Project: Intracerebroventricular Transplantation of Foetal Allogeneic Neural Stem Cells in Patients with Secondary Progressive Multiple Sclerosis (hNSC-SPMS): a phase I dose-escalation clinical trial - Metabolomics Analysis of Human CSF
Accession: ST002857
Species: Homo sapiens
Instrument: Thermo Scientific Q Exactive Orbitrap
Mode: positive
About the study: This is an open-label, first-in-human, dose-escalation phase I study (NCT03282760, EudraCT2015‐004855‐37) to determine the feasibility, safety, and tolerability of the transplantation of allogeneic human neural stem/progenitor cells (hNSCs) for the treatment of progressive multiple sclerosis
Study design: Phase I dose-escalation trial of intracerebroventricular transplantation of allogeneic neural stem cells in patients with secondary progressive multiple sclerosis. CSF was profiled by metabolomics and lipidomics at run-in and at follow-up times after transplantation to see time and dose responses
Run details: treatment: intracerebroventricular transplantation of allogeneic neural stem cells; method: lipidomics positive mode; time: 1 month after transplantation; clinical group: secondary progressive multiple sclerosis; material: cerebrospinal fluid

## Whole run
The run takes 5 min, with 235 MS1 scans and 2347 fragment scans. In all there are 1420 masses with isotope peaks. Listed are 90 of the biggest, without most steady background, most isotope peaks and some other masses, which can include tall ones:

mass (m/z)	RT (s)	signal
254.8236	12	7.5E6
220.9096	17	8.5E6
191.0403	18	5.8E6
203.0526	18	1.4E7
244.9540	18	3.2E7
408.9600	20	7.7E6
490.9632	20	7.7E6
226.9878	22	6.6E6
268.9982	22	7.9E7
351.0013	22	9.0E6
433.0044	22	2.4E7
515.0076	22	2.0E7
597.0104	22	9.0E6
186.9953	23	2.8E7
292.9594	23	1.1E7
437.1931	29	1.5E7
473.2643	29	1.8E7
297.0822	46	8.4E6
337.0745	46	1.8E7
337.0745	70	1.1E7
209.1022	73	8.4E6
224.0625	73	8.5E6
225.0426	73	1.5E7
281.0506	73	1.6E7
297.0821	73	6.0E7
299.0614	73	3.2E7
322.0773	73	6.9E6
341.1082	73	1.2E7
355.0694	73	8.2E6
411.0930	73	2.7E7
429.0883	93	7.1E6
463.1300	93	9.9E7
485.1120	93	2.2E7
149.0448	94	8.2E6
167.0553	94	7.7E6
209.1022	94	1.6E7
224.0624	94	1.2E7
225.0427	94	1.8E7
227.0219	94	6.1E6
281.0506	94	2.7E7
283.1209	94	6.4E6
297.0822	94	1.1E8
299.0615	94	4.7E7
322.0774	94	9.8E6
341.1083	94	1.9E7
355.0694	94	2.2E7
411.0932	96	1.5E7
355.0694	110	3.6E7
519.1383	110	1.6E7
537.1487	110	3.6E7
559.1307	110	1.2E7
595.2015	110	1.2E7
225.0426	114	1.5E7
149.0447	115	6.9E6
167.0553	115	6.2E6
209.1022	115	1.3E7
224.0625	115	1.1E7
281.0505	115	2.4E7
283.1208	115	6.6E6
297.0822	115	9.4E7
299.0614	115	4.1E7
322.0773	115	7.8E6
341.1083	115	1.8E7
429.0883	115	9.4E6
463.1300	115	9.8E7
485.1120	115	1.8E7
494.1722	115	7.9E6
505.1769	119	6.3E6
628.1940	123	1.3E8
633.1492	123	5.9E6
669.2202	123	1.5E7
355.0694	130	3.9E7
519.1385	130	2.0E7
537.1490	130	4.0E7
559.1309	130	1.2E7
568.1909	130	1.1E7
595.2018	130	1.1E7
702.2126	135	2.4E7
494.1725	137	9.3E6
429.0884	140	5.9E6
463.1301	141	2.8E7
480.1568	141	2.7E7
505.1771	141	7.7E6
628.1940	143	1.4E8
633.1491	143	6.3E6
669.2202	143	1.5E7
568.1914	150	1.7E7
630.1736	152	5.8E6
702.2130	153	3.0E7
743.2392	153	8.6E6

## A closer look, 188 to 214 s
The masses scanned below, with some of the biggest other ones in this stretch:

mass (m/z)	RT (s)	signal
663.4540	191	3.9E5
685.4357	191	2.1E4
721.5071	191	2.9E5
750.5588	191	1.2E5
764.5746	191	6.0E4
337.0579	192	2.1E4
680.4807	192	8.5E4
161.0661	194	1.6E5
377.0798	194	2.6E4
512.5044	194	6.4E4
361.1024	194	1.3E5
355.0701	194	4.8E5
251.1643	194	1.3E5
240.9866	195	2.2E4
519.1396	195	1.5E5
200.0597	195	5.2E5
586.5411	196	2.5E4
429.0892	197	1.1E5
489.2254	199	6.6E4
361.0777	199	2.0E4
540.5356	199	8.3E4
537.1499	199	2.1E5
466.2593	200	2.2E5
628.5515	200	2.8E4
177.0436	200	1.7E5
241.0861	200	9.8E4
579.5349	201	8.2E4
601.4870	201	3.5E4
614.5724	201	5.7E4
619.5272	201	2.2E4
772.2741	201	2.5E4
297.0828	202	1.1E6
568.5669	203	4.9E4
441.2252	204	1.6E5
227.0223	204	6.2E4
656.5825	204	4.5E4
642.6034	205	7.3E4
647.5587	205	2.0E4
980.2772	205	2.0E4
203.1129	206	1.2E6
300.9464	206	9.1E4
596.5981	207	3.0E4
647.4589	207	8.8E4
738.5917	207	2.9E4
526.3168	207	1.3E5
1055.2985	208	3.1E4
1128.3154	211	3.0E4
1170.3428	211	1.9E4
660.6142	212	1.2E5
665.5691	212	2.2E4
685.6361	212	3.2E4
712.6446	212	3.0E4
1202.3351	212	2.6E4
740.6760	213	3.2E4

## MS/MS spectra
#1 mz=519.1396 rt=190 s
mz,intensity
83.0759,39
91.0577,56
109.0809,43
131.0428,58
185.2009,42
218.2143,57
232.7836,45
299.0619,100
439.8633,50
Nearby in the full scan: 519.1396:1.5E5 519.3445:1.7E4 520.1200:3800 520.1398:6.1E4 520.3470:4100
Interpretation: Likely siloxane background ion. A better scan would help confirm this.

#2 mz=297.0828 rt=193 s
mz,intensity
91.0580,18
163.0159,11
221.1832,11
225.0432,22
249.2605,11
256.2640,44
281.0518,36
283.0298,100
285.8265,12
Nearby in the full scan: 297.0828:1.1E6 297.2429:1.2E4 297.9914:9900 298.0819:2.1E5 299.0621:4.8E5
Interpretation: Likely metal adduct ion.

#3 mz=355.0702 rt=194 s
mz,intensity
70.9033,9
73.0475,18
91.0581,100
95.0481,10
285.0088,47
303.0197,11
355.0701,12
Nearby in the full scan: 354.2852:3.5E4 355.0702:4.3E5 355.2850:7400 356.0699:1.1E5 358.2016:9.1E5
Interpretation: Likely siloxane background ion.

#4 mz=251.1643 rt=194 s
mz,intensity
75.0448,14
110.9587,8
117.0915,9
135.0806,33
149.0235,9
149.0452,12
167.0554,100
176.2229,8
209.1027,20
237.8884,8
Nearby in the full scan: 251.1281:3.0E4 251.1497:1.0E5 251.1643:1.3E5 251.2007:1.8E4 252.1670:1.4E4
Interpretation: Ion formula probably C15H23O3+. Possibly formed in the source. Some main peaks are unassigned, so the spectrum may be mixed. The spectrum may be mixed.

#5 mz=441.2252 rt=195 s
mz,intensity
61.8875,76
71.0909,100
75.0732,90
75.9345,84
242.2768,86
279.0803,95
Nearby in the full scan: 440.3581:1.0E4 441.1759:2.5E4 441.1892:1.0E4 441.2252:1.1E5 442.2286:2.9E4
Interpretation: Ion formula probably C24H34NaO6+. A better scan would help confirm this. Some main peaks are unassigned, so the spectrum may be mixed.

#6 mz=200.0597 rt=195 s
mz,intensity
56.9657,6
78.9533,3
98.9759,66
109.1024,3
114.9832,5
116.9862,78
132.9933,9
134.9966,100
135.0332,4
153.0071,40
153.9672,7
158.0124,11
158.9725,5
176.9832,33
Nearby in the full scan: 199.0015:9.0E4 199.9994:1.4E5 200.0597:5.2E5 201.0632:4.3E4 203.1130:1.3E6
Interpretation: Reads as calcium adduct ion (CaC8H13N2Na+).

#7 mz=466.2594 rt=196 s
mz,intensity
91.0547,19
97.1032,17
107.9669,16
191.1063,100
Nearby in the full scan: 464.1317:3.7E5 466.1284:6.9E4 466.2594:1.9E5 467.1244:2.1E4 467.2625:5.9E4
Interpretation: Ion formula probably C28H36NO5+.
Fragment ions: 91.0547 = C7H7+; 191.1063 = C12H15O2+

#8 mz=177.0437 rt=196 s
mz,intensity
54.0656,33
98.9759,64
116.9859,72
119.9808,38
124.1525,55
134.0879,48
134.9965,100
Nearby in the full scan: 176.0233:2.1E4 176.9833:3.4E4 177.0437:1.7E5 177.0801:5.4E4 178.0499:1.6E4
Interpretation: Reads as calcium adduct ion (CaC5H13O4+).

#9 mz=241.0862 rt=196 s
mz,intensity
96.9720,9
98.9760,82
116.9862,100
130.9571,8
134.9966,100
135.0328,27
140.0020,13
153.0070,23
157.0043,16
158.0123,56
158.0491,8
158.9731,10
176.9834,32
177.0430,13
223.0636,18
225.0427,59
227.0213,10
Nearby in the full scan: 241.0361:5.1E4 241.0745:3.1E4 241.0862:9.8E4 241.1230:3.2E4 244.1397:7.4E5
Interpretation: Reads as calcium adduct ion (CaC9H17N2O3+). The spectrum may be mixed.

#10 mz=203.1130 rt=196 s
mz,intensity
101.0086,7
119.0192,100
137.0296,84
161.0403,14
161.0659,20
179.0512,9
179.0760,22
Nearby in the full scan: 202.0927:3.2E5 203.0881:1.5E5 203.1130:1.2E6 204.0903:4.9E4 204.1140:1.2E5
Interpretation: Reads as magnesium adduct ion (MgC8H19O4+).

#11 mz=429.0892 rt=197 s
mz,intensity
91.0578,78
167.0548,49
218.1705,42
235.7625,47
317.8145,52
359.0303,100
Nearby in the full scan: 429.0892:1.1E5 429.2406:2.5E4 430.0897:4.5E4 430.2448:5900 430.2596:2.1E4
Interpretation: Likely siloxane background ion. A better scan would help confirm this.

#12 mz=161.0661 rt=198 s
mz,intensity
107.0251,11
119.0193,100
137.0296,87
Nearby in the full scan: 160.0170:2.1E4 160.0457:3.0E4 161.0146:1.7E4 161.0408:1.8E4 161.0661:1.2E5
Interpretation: Reads as magnesium adduct ion (MgC5H13O4+).

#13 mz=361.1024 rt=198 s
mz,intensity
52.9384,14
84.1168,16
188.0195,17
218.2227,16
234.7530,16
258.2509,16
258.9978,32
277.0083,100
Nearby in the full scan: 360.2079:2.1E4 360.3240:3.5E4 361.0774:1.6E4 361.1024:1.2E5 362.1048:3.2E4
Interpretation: Not annotated.

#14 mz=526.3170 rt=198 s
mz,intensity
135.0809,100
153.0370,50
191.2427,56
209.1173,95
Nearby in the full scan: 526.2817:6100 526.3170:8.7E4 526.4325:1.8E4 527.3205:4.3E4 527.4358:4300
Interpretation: Likely formula C31H40O6 ([M+NH4]+, ion C31H44NO6+). A better scan would help confirm this.
Fragment ions: 135.0809 = C9H11O+; 209.1173 = C12H17O3+

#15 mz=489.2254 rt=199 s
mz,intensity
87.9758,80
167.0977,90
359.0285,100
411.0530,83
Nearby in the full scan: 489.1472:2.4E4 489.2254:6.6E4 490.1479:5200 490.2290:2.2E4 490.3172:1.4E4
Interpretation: The ion is C28H34NaO6+. This ion alone may not settle the call. Some main peaks are unassigned, so the spectrum may be mixed.

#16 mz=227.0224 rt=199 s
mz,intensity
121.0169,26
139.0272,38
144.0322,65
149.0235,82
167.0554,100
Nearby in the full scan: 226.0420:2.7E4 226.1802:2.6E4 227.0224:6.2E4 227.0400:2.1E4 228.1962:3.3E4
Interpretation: Likely siloxane background ion. The spectrum may be mixed.

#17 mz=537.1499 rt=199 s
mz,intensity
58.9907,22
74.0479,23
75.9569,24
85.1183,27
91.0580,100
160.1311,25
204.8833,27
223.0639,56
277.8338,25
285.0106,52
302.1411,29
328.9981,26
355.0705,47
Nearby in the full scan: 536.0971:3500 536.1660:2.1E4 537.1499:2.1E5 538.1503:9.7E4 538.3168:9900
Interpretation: Likely siloxane background ion. A better scan would help confirm this.

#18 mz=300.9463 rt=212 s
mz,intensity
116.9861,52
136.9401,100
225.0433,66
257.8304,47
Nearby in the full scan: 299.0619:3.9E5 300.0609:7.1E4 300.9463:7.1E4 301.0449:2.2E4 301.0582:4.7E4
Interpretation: Likely inorganic or metal-containing ion. The spectrum may be mixed.

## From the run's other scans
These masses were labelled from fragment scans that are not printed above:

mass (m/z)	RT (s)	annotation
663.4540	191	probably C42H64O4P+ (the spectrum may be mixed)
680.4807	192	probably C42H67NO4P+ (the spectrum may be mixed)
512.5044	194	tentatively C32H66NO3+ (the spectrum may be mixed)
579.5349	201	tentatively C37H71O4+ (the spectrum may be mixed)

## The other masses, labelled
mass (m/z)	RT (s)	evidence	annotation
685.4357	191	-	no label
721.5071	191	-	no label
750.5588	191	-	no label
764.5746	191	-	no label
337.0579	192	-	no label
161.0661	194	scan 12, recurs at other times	probably a magnesium adduct ion (perhaps background, or a peak's tail)
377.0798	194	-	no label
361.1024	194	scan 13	no label
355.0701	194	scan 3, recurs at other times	probably a siloxane background ion (perhaps background, or a peak's tail)
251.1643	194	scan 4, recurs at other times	tentatively C15H23O3+ (the spectrum may be mixed) (perhaps background, or a peak's tail)
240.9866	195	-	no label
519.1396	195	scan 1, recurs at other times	probably a siloxane background ion (perhaps background, or a peak's tail)
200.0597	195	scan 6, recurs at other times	probably a calcium adduct ion (perhaps background, or a peak's tail)
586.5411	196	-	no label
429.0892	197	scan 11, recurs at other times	probably a siloxane background ion (perhaps background, or a peak's tail)
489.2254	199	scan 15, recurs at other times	probably C28H34NaO6+ (the spectrum may be mixed) (perhaps background, or a peak's tail)
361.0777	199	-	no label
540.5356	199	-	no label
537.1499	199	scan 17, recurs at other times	probably a siloxane background ion (perhaps background, or a peak's tail)
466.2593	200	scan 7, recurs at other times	tentatively C28H36NO5+ (perhaps background, or a peak's tail)
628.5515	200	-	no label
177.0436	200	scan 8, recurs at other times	probably a calcium adduct ion (perhaps background, or a peak's tail)
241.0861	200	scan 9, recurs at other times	probably a calcium adduct ion (perhaps background, or a peak's tail)
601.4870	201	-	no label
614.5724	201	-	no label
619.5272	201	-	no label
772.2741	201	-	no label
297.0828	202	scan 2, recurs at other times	probably a metal adduct ion (perhaps background, or a peak's tail)
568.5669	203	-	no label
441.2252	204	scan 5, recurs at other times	tentatively C24H34NaO6+ (the spectrum may be mixed) (perhaps background, or a peak's tail)
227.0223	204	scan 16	probably a siloxane background ion
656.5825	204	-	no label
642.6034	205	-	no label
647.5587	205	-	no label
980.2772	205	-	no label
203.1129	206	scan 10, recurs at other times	probably a magnesium adduct ion (perhaps background, or a peak's tail)
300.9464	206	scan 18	probably an inorganic or metal-containing ion
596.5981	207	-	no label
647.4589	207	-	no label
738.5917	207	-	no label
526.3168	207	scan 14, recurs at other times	probably C31H40O6 [M+NH4]+ (perhaps background, or a peak's tail)
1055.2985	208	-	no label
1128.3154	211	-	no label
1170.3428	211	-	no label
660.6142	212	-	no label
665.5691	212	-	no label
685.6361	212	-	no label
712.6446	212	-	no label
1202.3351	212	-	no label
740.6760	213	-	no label